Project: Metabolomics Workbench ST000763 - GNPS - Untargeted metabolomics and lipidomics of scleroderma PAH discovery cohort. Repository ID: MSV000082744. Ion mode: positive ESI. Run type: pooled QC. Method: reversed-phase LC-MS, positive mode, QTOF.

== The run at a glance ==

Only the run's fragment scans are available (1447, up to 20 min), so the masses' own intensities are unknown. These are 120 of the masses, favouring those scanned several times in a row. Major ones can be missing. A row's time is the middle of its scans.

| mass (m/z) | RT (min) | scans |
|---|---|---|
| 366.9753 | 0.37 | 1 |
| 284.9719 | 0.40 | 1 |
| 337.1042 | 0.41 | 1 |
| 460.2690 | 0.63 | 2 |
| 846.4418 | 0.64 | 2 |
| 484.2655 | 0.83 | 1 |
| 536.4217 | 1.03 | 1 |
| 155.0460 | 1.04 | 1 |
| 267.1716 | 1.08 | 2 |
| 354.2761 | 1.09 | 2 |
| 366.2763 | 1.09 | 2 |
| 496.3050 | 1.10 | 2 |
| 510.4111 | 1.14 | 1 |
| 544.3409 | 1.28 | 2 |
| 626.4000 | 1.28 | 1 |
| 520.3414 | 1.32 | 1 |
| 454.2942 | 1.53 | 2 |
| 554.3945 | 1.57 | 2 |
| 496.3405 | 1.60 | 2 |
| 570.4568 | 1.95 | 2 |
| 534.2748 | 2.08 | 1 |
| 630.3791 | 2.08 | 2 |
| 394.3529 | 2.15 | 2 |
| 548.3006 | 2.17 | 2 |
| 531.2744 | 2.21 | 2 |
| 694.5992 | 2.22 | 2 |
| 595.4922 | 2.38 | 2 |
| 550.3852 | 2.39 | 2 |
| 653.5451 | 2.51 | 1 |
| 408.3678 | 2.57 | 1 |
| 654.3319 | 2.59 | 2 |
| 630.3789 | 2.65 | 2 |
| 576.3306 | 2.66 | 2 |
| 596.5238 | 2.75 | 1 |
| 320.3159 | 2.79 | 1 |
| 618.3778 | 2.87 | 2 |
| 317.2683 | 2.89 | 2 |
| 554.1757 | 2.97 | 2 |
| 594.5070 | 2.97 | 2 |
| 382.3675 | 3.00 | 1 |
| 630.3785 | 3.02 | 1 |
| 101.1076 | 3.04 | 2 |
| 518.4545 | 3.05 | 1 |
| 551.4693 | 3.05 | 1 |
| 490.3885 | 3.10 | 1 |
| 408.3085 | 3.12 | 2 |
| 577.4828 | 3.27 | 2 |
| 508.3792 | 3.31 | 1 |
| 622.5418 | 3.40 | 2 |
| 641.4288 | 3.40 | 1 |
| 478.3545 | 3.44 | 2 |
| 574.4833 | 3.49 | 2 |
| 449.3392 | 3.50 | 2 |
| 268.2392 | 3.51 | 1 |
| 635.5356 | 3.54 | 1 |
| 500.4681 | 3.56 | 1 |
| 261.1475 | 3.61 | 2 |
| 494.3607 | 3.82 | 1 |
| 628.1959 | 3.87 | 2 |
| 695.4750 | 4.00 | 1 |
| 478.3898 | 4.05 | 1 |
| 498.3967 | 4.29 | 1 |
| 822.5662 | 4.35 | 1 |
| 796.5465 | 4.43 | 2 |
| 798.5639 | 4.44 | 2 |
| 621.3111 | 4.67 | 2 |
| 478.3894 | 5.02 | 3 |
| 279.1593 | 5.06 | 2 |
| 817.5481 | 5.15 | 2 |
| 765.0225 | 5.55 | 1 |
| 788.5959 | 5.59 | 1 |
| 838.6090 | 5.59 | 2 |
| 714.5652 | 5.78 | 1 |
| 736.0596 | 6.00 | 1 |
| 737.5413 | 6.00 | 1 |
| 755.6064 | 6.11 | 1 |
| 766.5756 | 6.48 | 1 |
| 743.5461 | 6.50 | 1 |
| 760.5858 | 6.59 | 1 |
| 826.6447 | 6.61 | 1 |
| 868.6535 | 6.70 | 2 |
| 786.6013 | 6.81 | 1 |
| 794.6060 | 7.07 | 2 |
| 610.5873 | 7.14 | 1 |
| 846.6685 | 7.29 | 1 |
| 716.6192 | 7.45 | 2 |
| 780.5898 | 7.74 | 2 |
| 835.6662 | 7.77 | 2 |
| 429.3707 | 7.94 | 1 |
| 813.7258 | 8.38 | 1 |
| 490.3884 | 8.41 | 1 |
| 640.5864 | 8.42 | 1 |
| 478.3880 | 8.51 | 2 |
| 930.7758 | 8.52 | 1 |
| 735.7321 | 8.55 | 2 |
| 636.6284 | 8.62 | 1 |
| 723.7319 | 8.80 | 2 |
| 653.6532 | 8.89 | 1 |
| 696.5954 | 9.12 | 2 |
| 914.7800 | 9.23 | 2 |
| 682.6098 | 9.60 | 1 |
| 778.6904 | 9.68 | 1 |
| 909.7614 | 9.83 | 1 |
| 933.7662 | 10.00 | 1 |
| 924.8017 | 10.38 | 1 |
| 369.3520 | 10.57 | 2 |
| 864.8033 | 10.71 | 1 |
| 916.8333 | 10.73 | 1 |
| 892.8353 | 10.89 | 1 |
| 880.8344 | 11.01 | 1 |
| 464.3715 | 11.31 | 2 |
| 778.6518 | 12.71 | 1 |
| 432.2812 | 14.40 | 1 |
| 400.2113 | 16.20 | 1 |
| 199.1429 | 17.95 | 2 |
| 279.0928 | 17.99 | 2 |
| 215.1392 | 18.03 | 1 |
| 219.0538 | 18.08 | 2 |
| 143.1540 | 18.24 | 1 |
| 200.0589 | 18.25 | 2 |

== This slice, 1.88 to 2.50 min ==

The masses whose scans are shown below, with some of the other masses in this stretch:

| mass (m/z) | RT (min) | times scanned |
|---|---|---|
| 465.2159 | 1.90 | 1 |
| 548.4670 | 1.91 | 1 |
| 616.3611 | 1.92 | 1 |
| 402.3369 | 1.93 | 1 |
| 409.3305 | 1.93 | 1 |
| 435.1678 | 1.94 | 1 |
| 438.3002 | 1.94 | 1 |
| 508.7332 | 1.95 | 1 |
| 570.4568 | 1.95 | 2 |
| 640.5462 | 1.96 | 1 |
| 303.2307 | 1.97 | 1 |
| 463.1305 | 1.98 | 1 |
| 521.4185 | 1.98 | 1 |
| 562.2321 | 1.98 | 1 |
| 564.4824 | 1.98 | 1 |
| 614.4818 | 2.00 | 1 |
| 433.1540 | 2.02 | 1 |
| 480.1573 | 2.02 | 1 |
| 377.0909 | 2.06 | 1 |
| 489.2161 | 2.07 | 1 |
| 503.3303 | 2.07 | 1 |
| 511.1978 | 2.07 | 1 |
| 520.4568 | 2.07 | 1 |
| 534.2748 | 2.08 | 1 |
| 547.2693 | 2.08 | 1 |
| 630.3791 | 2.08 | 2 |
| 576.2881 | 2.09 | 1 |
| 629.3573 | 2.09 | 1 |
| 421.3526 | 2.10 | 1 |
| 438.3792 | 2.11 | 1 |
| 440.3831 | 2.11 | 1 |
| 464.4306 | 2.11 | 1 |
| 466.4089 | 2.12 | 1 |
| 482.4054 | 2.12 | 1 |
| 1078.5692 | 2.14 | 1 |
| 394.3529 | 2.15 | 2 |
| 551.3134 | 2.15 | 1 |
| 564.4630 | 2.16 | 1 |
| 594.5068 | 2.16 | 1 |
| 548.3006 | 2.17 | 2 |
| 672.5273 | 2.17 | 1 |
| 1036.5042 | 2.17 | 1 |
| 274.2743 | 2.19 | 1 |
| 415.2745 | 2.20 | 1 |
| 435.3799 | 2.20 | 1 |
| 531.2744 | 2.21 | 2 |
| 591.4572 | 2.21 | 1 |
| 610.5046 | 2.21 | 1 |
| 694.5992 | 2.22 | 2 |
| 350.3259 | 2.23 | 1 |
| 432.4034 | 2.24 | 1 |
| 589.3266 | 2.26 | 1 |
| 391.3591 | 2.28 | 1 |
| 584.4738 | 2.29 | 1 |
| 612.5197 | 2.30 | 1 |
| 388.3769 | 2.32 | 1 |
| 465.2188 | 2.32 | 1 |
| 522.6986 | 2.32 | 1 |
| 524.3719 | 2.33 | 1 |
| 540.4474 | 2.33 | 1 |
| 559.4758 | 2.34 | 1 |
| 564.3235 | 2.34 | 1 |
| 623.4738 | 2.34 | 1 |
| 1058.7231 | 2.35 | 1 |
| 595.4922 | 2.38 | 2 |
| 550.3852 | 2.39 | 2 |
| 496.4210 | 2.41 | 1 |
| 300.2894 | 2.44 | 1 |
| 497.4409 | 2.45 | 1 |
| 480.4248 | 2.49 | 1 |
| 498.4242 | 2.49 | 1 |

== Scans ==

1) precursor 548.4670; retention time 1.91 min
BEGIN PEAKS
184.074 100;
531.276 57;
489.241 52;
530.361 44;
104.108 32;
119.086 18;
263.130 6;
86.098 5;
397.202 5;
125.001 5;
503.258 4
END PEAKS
Fragments with one fitting formula: 119.086 C9H11+, 104.108 C5H14NO+. Commonly read as 104.108 (choline), though other structures fit. Formula: undetermined. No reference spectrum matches.

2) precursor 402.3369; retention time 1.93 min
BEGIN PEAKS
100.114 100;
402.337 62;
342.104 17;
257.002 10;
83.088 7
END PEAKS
Ion formula probably C26H44NO2+. This scan alone may not settle the call.

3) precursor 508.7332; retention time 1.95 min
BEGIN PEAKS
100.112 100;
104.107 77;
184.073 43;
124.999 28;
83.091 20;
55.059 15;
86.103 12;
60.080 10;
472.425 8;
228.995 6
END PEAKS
Fragments with one fitting formula: 104.107 C5H14NO+, 100.112 C6H14N+, 60.080 C3H10N+. Commonly read as 104.107 (choline), though other structures fit. Formula: undetermined. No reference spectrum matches.

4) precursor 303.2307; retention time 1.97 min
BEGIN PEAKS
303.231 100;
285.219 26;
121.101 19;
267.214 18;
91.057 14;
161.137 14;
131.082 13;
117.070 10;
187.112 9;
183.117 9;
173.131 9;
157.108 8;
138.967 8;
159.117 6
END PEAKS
The ion is C20H31O2+.

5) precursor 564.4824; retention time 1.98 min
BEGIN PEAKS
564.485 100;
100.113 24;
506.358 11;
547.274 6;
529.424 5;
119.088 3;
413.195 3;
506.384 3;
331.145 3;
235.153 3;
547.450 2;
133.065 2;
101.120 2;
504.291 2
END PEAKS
Fragments with one fitting formula: 100.113 C6H14N+. Formula: undetermined. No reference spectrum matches.

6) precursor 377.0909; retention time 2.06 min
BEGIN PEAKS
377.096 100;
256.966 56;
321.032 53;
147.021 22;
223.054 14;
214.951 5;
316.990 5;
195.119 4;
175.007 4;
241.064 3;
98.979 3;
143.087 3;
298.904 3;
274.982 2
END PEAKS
Likely iron adduct ion: FeC17H23NO5+.

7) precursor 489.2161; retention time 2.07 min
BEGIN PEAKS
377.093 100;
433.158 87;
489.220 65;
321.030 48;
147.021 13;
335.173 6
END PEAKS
Ion formula probably C23H39O7P2+. Another ion of the same compound would help confirm this.
Assigned peaks: 147.021 C5H8O3P+; 321.030 C11H15O7P2+; 377.093 C15H23O7P2+; 433.158 C19H31O7P2+ (C4H8 lost); 489.220 precursor

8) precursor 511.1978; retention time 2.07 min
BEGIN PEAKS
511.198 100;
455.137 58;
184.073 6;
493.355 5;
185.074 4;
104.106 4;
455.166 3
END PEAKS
Likely formula C23H38O7P2 ([M+Na]+, ion C23H38NaO7P2+). Another ion of the same compound would help confirm this.
Assigned peaks: 455.137 C19H30NaO7P2+ (C4H8 lost); 511.198 precursor

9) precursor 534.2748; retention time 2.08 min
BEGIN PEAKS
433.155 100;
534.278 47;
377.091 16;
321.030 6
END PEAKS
Ranked ion formulas (unconfirmed): C29H41KN3O4+, score 0.46. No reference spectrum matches.

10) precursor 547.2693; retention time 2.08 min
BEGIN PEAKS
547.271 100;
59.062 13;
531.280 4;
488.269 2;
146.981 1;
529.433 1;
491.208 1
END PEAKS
Ion formula probably C25H45N2O7P2+. Another ion of the same compound would help confirm this.

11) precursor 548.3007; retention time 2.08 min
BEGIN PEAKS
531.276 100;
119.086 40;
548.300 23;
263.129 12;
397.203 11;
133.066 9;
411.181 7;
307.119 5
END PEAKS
Likely formula C33H38O6 ([M+NH4]+, ion C33H42NO6+).
Assigned peaks: 119.086 C9H11+; 133.066 C9H9O+; 263.129 C15H19O4+; 307.119 C16H19O6+; 397.203 C24H29O5+; 411.181 C24H27O6+; 531.276 C33H39O6+ (NH3 lost); 548.300 precursor

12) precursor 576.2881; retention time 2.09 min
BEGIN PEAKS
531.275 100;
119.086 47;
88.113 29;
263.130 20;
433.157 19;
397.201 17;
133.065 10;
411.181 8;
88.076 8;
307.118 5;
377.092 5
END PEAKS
Fragments with one fitting formula: 119.086 C9H11+, 88.076 C4H10NO+. Formula: undetermined. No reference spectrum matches.

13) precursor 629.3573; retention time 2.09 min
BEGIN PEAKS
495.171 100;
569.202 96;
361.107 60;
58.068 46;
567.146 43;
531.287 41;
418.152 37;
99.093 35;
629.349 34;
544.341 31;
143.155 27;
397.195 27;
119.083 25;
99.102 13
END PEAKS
Fragments with one fitting formula: 143.155 C8H19N2+, 99.093 C5H11N2+. Formula: undetermined. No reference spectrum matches.

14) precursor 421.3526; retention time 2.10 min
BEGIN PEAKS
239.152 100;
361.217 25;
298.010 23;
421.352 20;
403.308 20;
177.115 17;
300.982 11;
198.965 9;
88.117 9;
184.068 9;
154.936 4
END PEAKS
Ion formula probably C23H49O6+.

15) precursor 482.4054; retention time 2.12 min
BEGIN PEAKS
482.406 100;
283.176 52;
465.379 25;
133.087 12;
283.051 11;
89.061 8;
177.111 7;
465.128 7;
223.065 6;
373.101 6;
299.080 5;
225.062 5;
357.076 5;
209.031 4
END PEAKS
Likely formula C25H52O7 ([M+NH4]+, ion C25H56NO7+). This scan alone may not settle the call.
Structure candidates for C25H52O7 [M+NH4]+, most likely first: CCCCCCCCCCCCCOCCOCCOCCOCCOCCOCCO: 23%; CCCCCCCCCCCC(C)OCCOCCOCCOCCOCCOCCO (in silico): 4%; something else: 73%
Assigned peaks: 283.176 C12H27O7+; 465.379 C25H53O7+ (NH3 lost); 482.406 precursor

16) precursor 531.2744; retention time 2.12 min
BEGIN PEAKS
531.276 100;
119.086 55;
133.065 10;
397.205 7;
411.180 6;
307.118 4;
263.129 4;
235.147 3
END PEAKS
Comes out with scan 11, and the two masses fit one molecule, C33H38O6, as [M+NH4]+ there and [M+H]+ here. The ion is then C33H39O6+.
Assigned peaks: 119.086 C9H11+; 133.065 C9H9O+; 235.147 C18H19+; 263.129 C15H19O4+; 307.118 C16H19O6+; 411.180 C24H27O6+; 531.276 precursor

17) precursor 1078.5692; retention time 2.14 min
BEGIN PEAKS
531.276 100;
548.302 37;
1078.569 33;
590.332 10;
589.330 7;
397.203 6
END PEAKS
Elutes with scan 11, and together they fit one molecule, C33H38O6, as [M+NH4]+ there and [2M+NH4]+ here. So this ion is probably C66H80NO12+.

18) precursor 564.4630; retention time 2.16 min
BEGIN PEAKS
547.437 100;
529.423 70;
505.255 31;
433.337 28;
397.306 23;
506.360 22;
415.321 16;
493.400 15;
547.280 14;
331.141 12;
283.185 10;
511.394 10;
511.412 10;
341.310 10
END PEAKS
Ion formula probably C34H62NO5+. This scan alone may not settle the call.

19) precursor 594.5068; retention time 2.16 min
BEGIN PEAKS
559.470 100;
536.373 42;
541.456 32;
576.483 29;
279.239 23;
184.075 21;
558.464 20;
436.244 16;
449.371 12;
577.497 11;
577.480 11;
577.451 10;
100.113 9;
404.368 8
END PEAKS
Precursor loses NH3 to 577.480, H2O + NH3 to 559.470. Fragments with one fitting formula: 100.113 C6H14N+. Formula: undetermined. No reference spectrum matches.

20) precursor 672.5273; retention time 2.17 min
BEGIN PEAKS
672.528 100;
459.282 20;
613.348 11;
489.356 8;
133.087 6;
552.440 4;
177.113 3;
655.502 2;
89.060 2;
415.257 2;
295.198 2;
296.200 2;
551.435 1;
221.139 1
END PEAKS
Likely formula C34H70O11 ([M+NH4]+, ion C34H74NO11+). Class: Organooxygen compounds.
Structure candidates for C34H70O11 [M+NH4]+, most likely first: CCCCCCCCCCCCCCOCCOCCOCCOCCOCCOCCOCCOCCOCCOCCO: 35%; CCCCCCCCCCCCC(C)OCCOCCOCCOCCOCCOCCOCCOCCOCCOCCO (in silico): 5%; something else: 60%
Assigned peaks: 89.060 C4H9O2+; 133.087 C6H13O3+; 177.113 C8H17O4+; 221.139 C10H21O5+; 415.257 C18H39O10+; 459.282 C20H43O11+; 552.440 C33H60O6+•; 655.502 C34H71O11+ (NH3 lost); 672.528 precursor

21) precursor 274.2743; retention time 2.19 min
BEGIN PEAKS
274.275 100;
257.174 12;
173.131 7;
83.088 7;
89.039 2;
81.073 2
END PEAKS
Ion formula probably C16H36NO2+.

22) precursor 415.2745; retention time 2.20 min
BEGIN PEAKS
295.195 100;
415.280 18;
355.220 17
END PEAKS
Ranked ion formulas (unconfirmed): C28H35N2O+, score 0.75. The first would be C28H34N2O as [M+H]+. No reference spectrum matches.

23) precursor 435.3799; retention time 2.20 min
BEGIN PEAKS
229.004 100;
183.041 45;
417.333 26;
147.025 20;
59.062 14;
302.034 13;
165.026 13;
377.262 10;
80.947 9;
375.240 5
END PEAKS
The ion is C23H51N2O5+. Another ion of the same compound would help confirm this.

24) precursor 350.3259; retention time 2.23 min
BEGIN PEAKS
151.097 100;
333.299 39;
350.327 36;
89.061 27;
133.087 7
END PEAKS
[M+NH4]+ of C19H40O4; a weak lead is 2-[2-(2-tridecoxyethoxy)ethoxy]ethanol, CCCCCCCCCCCCCOCCOCCOCCO or something close to it. Class: Organooxygen compounds.
Assigned peaks: 151.097 C6H15O4+; 333.299 C19H41O4+ (NH3 lost); 350.327 precursor

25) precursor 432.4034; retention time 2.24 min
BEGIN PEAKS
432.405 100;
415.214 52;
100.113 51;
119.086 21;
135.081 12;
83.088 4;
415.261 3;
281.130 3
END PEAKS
Ion formula probably C25H54NO4+.
Assigned peaks: 100.113 C6H14N+; 119.086 C9H11+; 135.081 C9H11O+; 432.405 precursor

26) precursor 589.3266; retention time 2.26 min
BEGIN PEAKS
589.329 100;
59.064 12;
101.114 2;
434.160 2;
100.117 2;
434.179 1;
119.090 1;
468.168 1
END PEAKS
Ion formula probably C35H45N2O6+. Another ion of the same compound would help confirm this.

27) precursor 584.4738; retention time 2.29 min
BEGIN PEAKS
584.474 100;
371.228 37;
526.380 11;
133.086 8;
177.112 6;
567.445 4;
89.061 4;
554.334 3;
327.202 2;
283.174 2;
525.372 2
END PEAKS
[M+NH4]+ of C30H62O9; a weak lead is CCCCCCCCCCCCCCOCCOCCOCCOCCOCCOCCOCCOCCO or something close to it. Class: Organooxygen compounds.
Structure candidates for C30H62O9 [M+NH4]+, most likely first: CCCCCCCCCCCCCCOCCOCCOCCOCCOCCOCCOCCOCCO: 39%; CCCCCCCCCCCCC(C)OCCOCCOCCOCCOCCOCCOCCOCCO (in silico): 5%; something else: 56%
Assigned peaks: 133.086 C6H13O3+; 177.112 C8H17O4+; 327.202 C14H31O8+; 371.228 C16H35O9+; 567.445 C30H63O9+ (NH3 lost); 584.474 precursor

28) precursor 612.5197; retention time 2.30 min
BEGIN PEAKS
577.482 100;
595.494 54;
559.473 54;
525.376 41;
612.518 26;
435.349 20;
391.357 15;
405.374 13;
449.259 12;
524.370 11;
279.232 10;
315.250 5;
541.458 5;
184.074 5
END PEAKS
Likely formula C36H66O6 ([M+NH4]+, ion C36H70NO6+).
Assigned peaks: 279.232 C18H31O2+; 391.357 C26H47O2+; 405.374 C27H49O2+; 559.473 C36H63O4+ (2 H2O + NH3 lost); 577.482 C36H65O5+ (H2O + NH3 lost); 595.494 C36H67O6+ (NH3 lost); 612.518 precursor

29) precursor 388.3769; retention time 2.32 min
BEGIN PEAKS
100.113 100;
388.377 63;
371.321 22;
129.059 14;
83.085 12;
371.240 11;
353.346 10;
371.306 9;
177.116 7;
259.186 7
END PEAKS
Fragments with one fitting formula: 100.113 C6H14N+, 83.085 C6H11+. Ranked ion formulas (unconfirmed): C23H50NO3+, score 0.09. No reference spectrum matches.

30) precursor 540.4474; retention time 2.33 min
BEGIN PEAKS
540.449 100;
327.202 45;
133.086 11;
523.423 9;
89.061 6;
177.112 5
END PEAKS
Likely formula C28H58O8 ([M+NH4]+, ion C28H62NO8+).
Structure candidates for C28H58O8 [M+NH4]+, most likely first: CCCCCCCCCCCCCCOCCOCCOCCOCCOCCOCCOCCO: 26%; CCCCCCCCCCCCC(C)OCCOCCOCCOCCOCCOCCOCCO (in silico): 6%; something else: 68%
Assigned peaks: 327.202 C14H31O8+; 523.423 C28H59O8+ (NH3 lost); 540.449 precursor

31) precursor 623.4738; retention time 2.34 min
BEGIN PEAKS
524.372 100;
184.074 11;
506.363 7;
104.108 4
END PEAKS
Ranked ion formulas (unconfirmed): C32H68N2O7P+, score 0.20. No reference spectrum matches.

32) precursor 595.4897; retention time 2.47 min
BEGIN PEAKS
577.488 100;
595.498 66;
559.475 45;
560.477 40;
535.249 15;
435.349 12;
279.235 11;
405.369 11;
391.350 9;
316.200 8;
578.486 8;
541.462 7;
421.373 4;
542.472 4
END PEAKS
Ion formula probably C36H67O6+. This scan alone may not settle the call.

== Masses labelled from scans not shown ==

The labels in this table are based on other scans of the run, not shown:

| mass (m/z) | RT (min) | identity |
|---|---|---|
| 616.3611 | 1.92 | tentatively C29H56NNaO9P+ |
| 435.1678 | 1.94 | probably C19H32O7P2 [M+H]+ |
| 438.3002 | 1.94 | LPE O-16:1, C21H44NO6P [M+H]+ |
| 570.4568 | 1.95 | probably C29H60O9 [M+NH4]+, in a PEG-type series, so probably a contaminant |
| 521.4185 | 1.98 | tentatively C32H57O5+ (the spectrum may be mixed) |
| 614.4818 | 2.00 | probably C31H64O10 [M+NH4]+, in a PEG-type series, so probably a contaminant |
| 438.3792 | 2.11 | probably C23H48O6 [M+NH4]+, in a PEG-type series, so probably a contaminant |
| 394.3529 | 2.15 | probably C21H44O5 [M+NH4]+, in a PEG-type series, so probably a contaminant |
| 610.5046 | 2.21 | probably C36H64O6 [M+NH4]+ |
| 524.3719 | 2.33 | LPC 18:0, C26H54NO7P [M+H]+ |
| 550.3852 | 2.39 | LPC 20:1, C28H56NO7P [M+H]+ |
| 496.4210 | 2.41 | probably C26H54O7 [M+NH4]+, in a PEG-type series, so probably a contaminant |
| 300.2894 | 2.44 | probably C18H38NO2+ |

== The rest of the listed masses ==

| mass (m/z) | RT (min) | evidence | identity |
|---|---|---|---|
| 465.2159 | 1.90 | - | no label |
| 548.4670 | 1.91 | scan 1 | no label |
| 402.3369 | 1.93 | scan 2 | tentatively C26H44NO2+ |
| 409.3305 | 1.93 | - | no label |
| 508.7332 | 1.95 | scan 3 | no label |
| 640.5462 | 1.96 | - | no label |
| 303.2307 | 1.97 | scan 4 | probably C20H31O2+ |
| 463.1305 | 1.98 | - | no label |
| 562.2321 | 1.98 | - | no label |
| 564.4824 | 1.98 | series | probably an ethoxylated polymer, in a series with steps of C2H4O |
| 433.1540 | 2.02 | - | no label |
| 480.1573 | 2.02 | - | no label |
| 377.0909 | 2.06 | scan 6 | probably an iron adduct ion |
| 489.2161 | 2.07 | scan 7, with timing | probably [M+H]+ of the molecule that gives 511.1978 (C23H38O7P2) |
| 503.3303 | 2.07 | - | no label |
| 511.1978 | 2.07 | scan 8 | probably C23H38O7P2 [M+Na]+ |
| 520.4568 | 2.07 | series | probably an ethoxylated polymer, in a series with steps of C2H4O |
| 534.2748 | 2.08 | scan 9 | no label |
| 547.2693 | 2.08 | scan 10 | tentatively C25H45N2O7P2+ |
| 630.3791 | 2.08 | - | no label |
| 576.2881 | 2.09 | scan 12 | no label |
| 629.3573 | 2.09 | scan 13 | no label |
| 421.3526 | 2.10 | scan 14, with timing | probably [M+H]+ of the molecule that gives 438.3792 (C23H48O6), in a PEG-type series, so probably a contaminant |
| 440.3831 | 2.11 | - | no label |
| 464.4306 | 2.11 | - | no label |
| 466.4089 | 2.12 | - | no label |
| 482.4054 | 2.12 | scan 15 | probably C25H52O7 [M+NH4]+, in a PEG-type series, so probably a contaminant |
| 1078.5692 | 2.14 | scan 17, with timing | probably [2M+NH4]+ of the molecule that gives 548.3006 (C33H38O6) |
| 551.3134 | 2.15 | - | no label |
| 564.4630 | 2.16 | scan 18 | tentatively C34H62NO5+ |
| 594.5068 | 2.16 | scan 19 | no label |
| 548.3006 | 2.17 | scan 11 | probably C33H38O6 [M+NH4]+ |
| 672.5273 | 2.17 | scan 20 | probably C34H70O11 [M+NH4]+ |
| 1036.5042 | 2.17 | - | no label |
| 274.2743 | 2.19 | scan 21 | tentatively C16H36NO2+ |
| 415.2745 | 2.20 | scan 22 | no label |
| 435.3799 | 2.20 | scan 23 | probably C23H51N2O5+ |
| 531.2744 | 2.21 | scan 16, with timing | probably [M+H]+ of the molecule that gives 548.3006 (C33H38O6) |
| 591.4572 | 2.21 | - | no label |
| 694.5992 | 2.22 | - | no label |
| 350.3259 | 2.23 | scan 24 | tentatively 2-[2-(2-tridecoxyethoxy)ethoxy]ethanol or an isomer, C19H40O4 [M+NH4]+, usually a lab contaminant |
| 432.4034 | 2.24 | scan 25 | tentatively C25H54NO4+, in a PEG-type series, so probably a contaminant |
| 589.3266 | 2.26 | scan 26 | tentatively C35H45N2O6+ |
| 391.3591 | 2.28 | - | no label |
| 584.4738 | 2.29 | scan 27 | tentatively CCCCCCCCCCCCCCOCCOCCOCCOCCOCCOCCOCCOCCO or an isomer, C30H62O9 [M+NH4]+, usually a lab contaminant |
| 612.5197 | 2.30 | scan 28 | probably C36H66O6 [M+NH4]+ |
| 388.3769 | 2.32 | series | probably an ethoxylated polymer, in a series with steps of C2H4O |
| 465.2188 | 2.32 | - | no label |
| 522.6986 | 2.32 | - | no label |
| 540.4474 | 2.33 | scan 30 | probably C28H58O8 [M+NH4]+, in a PEG-type series, so probably a contaminant |
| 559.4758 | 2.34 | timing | probably [M+H-2H2O]+ of the molecule that gives 612.5197 (C36H66O6) |
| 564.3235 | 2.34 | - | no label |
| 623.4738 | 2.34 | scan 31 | no label |
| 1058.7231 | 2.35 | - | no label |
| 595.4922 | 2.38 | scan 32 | tentatively C36H67O6+ |
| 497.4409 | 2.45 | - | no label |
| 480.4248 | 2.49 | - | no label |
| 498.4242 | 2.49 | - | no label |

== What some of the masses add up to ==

- At 2.07 min, 2 masses probably come from one molecule, C23H38O7P2: 511.1978 [M+Na]+ and 489.2161 [M+H]+.
- At 2.11 min, 2 masses probably come from one molecule, C23H48O6, in a PEG-type series, so probably a contaminant: 438.3792 [M+NH4]+ and 421.3526 [M+H]+.
- At 2.17 min, 3 masses probably come from one molecule, C33H38O6: 548.3006 [M+NH4]+, 531.2744 [M+H]+ and 1078.5692 [2M+NH4]+.
- At 2.30 min, 2 masses probably come from one molecule, C36H66O6: 612.5197 [M+NH4]+ and 559.4758 [M+H-2H2O]+.